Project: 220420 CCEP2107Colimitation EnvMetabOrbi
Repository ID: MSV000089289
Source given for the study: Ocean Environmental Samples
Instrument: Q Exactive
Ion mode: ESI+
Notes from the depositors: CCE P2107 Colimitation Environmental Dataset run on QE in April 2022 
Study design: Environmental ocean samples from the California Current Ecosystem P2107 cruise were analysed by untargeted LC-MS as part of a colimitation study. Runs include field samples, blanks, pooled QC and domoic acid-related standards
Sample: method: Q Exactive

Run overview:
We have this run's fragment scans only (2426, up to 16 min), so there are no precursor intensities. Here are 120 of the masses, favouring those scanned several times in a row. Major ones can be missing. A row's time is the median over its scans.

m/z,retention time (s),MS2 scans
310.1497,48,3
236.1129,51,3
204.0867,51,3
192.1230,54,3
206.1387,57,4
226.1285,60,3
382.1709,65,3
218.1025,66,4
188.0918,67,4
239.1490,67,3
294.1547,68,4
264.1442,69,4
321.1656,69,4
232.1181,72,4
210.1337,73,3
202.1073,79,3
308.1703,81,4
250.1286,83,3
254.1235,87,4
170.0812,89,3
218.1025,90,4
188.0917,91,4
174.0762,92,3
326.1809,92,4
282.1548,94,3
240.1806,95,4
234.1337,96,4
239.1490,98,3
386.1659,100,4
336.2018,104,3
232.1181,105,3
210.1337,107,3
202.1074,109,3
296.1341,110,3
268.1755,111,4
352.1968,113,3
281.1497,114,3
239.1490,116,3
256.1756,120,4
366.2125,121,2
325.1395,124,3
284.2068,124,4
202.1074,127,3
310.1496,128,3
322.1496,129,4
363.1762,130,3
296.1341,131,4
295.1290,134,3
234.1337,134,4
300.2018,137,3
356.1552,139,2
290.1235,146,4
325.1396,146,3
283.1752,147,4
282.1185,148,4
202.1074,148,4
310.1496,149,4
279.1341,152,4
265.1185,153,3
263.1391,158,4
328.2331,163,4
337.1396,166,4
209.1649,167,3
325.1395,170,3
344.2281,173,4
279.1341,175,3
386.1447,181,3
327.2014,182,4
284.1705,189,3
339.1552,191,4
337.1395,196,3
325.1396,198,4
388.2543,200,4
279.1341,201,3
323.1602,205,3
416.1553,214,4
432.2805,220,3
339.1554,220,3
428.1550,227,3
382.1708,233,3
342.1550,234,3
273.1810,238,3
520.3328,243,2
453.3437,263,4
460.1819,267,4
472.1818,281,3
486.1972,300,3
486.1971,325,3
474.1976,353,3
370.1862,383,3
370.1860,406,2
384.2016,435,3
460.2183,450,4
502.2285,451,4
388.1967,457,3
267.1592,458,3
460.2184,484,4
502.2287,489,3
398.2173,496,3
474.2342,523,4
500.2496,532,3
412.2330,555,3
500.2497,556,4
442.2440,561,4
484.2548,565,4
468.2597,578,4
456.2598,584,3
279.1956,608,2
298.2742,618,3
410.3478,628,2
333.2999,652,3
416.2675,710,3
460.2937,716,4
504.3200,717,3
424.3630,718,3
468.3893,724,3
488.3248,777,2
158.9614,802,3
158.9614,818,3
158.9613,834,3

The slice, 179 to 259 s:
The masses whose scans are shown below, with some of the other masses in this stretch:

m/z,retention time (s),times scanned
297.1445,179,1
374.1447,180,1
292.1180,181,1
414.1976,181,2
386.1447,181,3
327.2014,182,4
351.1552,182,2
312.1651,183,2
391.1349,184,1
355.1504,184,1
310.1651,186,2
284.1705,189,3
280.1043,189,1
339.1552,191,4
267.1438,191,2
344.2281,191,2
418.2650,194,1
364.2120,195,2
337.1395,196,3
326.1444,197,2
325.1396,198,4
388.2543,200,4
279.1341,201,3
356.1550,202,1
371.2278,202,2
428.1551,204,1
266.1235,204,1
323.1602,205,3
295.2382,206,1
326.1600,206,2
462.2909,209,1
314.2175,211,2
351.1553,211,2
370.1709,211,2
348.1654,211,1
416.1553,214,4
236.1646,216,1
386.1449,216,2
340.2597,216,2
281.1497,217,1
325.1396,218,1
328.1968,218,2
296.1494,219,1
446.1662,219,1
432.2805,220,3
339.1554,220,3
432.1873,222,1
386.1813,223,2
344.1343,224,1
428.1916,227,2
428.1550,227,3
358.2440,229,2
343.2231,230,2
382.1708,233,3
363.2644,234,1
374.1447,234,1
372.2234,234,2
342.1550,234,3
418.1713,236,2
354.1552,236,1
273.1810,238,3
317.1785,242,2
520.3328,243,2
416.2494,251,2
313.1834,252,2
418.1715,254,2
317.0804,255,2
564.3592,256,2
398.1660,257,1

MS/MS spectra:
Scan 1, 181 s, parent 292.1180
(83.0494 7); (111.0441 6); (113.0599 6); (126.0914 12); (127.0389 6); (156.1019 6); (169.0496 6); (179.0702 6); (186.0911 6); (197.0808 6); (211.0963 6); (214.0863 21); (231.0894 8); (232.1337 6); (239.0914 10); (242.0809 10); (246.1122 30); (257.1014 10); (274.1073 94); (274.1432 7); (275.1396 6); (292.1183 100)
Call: Assigned ions: 274.1073 C15H16NO4+, 246.1122 C14H16NO3+, 242.0809 C14H12NO3+, 239.0914 C12H15O5+, 214.0863 C13H12NO2+, 126.0914 C7H12NO+. Composition C15H18NO5+; not identified further.

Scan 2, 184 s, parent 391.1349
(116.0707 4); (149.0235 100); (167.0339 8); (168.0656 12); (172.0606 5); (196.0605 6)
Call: By mass alone: 168.0656 C8H10NO3+. Tentative formulas, best first: C15H23N2O10+, score 0.80. Top candidate: [M+H]+ of C15H22N2O10. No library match.

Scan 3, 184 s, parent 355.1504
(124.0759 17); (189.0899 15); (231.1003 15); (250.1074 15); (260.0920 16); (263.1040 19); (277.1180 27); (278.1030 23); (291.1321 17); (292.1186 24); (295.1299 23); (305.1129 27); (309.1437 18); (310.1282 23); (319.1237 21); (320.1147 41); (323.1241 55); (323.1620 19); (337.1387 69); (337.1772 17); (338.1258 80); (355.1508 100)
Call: Mass differences fit CH4O to 323.1241, CH3NO to 310.1282, C2H4O2 to 295.1299. Tentative composition C16H23N2O7+.

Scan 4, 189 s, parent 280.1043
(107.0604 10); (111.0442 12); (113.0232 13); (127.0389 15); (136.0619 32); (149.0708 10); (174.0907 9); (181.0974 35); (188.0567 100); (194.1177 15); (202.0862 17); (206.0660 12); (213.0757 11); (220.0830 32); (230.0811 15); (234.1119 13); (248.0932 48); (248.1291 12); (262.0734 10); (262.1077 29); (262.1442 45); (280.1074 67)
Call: Mass differences fit C2H4O2 to 220.0830. Likely formula C11H13N5O4 ([M+H]+, ion C11H14N5O4+). A better scan would help confirm this.
Candidates for C11H13N5O4 [M+H]+, with the chance of each: COC(=O)CC(Nc1ncnc2nc[nH]c12)C(=O)OC (in silico): 0.15; something else: 0.85

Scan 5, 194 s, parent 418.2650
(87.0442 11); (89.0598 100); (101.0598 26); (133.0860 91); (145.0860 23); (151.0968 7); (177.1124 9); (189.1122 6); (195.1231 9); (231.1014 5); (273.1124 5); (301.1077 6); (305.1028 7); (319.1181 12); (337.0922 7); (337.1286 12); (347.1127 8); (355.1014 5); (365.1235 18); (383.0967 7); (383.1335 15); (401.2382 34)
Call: Assigned ions: 401.2382 C17H37O10+, 133.0860 C6H13O3+, 89.0598 C4H9O2+. Likely formula C17H36O10 ([M+NH4]+, ion C17H40NO10+).

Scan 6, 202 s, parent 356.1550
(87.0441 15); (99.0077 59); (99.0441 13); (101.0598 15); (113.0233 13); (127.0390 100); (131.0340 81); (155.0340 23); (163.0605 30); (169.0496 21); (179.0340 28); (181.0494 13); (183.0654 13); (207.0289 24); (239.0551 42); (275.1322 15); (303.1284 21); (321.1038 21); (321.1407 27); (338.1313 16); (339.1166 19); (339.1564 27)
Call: Likely formula C13H22O10 ([M+NH4]+, ion C13H26NO10+).

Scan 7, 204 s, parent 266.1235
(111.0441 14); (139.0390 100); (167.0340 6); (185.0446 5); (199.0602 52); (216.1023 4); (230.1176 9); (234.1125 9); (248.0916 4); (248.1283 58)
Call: Likely formula C10H16O7 ([M+NH4]+, ion C10H20NO7+).

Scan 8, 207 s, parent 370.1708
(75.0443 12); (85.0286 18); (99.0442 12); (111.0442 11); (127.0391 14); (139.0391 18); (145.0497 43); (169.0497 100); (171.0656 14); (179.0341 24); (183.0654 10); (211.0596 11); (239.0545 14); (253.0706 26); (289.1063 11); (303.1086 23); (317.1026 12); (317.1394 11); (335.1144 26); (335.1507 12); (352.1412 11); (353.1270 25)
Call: Likely formula C14H24O10 ([M+NH4]+, ion C14H28NO10+).

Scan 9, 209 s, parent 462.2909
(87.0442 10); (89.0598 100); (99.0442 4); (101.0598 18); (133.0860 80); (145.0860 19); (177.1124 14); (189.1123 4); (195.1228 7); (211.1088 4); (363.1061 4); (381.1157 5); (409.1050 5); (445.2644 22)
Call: Likely formula C19H40O11 ([M+NH4]+, ion C19H44NO11+).

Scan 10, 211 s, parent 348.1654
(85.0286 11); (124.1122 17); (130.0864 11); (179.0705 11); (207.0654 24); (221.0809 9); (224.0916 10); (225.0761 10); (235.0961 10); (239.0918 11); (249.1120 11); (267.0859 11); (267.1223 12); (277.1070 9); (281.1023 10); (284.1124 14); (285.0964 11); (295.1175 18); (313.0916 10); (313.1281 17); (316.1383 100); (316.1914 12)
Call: Mass differences fit CH4O to 316.1383, H2O + NH3 to 313.1281. Fragment formulas: 313.1281 C15H21O7+, 295.1175 C15H19O6+. Tentative composition C15H26NO8+.

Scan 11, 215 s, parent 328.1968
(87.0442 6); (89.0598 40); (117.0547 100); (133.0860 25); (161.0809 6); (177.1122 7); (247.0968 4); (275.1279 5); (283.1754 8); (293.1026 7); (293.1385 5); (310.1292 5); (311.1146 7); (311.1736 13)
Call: Tentatively COC(=O)COCCOCCOCCOCCOCCO or a related isomer (C13H26O8, [M+NH4]+).
Candidates for C13H26O8 [M+NH4]+, with the chance of each: COC(=O)COCCOCCOCCOCCOCCO: 0.24; something else: 0.76

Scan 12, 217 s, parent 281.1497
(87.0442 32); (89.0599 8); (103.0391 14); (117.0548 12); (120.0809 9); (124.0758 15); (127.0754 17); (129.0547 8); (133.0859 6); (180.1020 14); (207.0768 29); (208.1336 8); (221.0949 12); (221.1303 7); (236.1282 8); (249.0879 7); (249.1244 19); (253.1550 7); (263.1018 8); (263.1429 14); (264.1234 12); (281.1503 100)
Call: Mass differences fit NH3 to 264.1234, CO to 253.1550, CH4O to 249.1244, CH3NO to 236.1282. Tentative composition C14H21N2O4+.

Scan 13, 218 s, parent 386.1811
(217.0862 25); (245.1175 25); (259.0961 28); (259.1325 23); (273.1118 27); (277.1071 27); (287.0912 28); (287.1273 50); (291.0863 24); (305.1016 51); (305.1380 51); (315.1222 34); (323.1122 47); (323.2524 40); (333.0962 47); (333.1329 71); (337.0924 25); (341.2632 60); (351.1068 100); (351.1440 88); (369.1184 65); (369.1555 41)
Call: Mass differences fit NH3 to 369.1555, H2O + NH3 to 351.1440. Likely formula C18H24O8 ([M+NH4]+, ion C18H28NO8+).

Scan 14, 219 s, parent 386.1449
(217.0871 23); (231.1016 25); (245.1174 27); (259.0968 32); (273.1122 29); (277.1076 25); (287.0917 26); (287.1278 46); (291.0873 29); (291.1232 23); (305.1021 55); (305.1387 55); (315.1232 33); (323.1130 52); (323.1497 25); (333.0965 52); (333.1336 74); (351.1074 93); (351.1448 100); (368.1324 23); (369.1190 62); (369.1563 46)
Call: Mass differences fit NH3 to 369.1190, H2O + NH3 to 351.1074. Likely formula C17H20O9 ([M+NH4]+, ion C17H24NO9+).

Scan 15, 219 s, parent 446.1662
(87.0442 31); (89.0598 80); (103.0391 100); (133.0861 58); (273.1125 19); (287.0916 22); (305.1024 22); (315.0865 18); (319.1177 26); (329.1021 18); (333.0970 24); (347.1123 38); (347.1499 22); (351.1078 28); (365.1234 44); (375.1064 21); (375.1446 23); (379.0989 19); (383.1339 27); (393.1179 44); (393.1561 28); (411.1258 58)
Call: Fragment formulas: 133.0861 C6H13O3+, 103.0391 C4H7O3+, 89.0598 C4H9O2+. Likely formula C19H24O11 ([M+NH4]+, ion C19H28NO11+).

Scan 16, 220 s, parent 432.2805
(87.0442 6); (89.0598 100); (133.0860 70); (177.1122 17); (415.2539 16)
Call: Mass differences fit NH3 to 415.2539. Fragments: 177.1122 C8H17O4+, 133.0860 C6H13O3+, 89.0598 C4H9O2+. Likely Nonaethylene glycol, OCCOCCOCCOCCOCCOCCOCCOCCOCCO (C18H38O10, [M+NH4]+).
Candidates for C18H38O10 [M+NH4]+, with the chance of each: Nonaethylene glycol, OCCOCCOCCOCCOCCOCCOCCOCCOCCO: 0.88; something else: 0.12

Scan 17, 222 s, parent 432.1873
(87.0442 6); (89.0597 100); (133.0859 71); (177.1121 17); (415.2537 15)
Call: Tentative composition C19H30NO10+.

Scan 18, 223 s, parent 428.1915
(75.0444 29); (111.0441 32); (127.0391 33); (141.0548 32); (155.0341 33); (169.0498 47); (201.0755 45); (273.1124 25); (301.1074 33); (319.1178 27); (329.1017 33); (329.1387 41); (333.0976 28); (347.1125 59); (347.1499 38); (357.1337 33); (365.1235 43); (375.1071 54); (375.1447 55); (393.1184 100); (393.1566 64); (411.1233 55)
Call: Likely formula C20H26O9 ([M+NH4]+, ion C20H30NO9+).

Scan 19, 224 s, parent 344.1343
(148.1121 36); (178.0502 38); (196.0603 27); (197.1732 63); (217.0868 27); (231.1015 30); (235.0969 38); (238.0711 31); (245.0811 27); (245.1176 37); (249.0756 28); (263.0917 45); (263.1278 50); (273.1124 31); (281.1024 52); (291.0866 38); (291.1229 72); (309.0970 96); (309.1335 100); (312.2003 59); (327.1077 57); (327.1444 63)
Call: Mass differences fit NH3 to 327.1077, H2O + NH3 to 309.0970. Tentative composition C15H22NO8+. This ion alone may not settle the call.

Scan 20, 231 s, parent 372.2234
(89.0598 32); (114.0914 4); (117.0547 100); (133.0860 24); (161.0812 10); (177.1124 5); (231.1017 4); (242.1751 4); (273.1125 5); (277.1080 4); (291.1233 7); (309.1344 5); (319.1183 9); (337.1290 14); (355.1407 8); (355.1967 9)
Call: Assigned product ions: 355.1967 C15H31O9+, 177.1124 C8H17O4+, 161.0812 C7H13O4+, 133.0860 C6H13O3+, 117.0547 C5H9O3+, 89.0598 C4H9O2+. Tentatively COC(=O)COCCOCCOCCOCCOCCOCCO or a related isomer (C15H30O9, [M+NH4]+). Likely class: Carboxylic acids and derivatives.
Candidates for C15H30O9 [M+NH4]+, with the chance of each: COC(=O)COCCOCCOCCOCCOCCOCCO: 0.17; O=C(O)CCOCCOCCOCCOCCOCCOCCO: 0.04; something else: 0.79

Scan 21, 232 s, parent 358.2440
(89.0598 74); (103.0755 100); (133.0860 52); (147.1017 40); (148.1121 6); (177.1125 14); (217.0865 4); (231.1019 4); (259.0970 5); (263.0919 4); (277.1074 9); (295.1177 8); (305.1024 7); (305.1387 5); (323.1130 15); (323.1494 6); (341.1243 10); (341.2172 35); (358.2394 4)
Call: Mass differences fit NH3 to 341.2172. Peaks explained: 341.2172 C15H33O8+, 177.1125 C8H17O4+, 147.1017 C7H15O3+, 133.0860 C6H13O3+, 103.0755 C5H11O2+, 89.0598 C4H9O2+. Tentatively COCCOCCOCCOCCOCCOCCOCCO or a related isomer (C15H32O8, [M+NH4]+). Likely class: Organooxygen compounds.
Candidates for C15H32O8 [M+NH4]+, with the chance of each: COCCOCCOCCOCCOCCOCCOCCO: 0.40; something else: 0.60

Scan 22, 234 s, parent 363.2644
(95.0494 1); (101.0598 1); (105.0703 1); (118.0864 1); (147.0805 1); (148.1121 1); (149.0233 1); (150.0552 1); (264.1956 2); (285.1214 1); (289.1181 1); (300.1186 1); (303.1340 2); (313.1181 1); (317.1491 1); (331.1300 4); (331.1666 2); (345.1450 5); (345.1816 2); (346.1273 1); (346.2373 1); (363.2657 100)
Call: Mass differences fit NH3 to 346.2373. By mass alone: 148.1121 C10H14N+, 118.0864 C5H12NO2+, 105.0703 C8H9+, 101.0598 C5H9O2+, 95.0494 C6H7O+. No confident formula. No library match.

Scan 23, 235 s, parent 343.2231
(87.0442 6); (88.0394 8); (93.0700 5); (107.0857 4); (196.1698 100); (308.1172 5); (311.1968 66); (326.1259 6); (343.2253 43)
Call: Mass differences fit CH4O to 311.1968. By mass alone: 93.0700 C7H9+, 88.0394 C3H6NO2+, 87.0442 C4H7O2+. Tentative formulas, best first: C17H31N2O5+, score 0.37. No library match.

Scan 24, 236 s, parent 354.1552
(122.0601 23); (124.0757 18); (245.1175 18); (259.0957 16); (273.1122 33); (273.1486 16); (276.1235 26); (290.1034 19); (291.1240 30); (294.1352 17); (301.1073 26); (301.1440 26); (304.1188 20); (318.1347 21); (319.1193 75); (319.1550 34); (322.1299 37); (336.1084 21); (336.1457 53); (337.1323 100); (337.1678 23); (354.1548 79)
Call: Mass differences fit H2O to 336.1457, CH4O to 322.1299, H2O + NH3 to 319.1193, 2 H2O to 318.1347. Fragments: 318.1347 C17H20NO5+, 304.1188 C16H18NO5+, 301.1073 C17H17O5+, 276.1235 C15H18NO4+, 273.1122 C16H17O4+, 122.0601 C7H8NO+. Composition C17H24NO7+; not identified further.

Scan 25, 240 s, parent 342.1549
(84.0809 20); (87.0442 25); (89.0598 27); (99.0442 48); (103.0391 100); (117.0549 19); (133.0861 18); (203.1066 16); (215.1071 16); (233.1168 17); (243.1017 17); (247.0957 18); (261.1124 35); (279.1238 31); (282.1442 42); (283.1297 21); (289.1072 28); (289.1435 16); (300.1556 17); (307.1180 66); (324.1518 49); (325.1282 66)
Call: Mass differences fit NH3 to 325.1282, H2O + NH3 to 307.1180. Tentative formulas, best first: C16H24NO7+, score 0.83. If C16H24NO7+: assigned product ions: 325.1282 C16H21O7+, 307.1180 C16H19O6+, 279.1238 C15H19O5+, 261.1124 C15H17O4+, 103.0391 C4H7O3+, 99.0442 C5H7O2+. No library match.

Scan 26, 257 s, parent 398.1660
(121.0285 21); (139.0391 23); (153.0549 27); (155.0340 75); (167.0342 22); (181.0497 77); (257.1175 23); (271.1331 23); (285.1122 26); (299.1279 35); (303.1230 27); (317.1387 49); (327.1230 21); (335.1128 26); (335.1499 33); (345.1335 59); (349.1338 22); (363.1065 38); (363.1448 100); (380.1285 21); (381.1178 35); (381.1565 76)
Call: Tentative composition C15H28NO11+. Some main peaks are unassigned, so the spectrum may be mixed.

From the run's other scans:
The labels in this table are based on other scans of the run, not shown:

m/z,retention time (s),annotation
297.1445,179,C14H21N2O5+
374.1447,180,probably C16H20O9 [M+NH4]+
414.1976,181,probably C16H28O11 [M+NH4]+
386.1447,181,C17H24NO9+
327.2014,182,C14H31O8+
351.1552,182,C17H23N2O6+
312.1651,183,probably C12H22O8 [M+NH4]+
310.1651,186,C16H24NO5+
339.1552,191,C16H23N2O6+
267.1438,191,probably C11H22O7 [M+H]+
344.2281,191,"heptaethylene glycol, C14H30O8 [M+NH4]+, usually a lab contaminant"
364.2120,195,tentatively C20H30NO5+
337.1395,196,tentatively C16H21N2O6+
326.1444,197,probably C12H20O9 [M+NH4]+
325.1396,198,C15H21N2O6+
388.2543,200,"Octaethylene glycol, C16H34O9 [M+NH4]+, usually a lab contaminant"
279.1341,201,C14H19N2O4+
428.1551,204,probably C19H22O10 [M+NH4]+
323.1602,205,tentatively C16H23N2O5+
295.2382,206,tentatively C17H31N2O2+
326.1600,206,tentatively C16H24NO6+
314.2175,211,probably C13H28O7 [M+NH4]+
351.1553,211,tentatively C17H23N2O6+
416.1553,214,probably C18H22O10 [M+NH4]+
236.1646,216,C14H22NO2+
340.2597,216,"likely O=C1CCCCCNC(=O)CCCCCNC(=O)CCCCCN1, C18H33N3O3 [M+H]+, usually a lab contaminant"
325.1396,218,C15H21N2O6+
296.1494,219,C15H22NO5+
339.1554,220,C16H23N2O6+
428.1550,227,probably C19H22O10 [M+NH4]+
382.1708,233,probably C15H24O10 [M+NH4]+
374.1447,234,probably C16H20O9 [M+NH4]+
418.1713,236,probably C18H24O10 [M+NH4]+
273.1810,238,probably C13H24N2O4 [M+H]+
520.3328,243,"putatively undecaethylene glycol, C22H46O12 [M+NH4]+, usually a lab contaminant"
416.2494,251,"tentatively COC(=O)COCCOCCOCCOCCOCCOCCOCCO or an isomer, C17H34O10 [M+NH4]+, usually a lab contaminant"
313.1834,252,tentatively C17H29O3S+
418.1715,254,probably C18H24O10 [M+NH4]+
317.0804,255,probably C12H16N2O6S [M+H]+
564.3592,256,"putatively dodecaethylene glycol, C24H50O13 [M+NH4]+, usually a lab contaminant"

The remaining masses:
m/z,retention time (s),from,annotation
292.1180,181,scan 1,C15H18NO5+
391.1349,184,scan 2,unknown
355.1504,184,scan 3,tentatively C16H23N2O7+
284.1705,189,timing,probably [M+NH4]+ of the molecule that gives 267.1438 (C11H22O7)
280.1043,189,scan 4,probably C11H13N5O4 [M+H]+
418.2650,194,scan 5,probably C17H36O10 [M+NH4]+
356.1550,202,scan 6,probably C13H22O10 [M+NH4]+
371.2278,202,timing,"probably [M+H]+ of the molecule that gives 388.2543 (Octaethylene glycol), usually a lab contaminant"
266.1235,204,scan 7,probably C10H16O7 [M+NH4]+
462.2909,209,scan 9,probably C19H40O11 [M+NH4]+
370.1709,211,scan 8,probably C14H24O10 [M+NH4]+
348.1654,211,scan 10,tentatively C15H26NO8+
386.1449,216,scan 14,probably C17H20O9 [M+NH4]+
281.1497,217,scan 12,tentatively C14H21N2O4+
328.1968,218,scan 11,"tentatively COC(=O)COCCOCCOCCOCCOCCO or an isomer, C13H26O8 [M+NH4]+, usually a lab contaminant"
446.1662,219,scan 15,probably C19H24O11 [M+NH4]+
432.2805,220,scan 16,"likely Nonaethylene glycol, C18H38O10 [M+NH4]+, usually a lab contaminant"
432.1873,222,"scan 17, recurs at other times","tentatively C19H30NO10+ (perhaps background, or a peak's tail)"
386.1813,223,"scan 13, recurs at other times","probably C18H24O8 [M+NH4]+ (perhaps background, or a peak's tail)"
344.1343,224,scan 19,tentatively C15H22NO8+
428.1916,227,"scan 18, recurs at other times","probably C20H26O9 [M+NH4]+ (perhaps background, or a peak's tail)"
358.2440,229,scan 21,"tentatively COCCOCCOCCOCCOCCOCCOCCO or an isomer, C15H32O8 [M+NH4]+, usually a lab contaminant"
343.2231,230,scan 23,unknown
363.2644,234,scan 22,unknown
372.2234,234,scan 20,"tentatively COC(=O)COCCOCCOCCOCCOCCOCCO or an isomer, C15H30O9 [M+NH4]+, usually a lab contaminant"
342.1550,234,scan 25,unknown
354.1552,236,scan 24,probably C17H24NO7+
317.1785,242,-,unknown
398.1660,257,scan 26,tentatively C15H28NO11+ (the spectrum may be mixed)

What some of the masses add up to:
- At 191 s, 2 masses probably come from one molecule, C11H22O7: 267.1438 [M+H]+ and 284.1705 [M+NH4]+.
- At 200 s, 2 masses probably come from one molecule, Octaethylene glycol (C16H34O9), usually a lab contaminant: 388.2543 [M+NH4]+ and 371.2278 [M+H]+.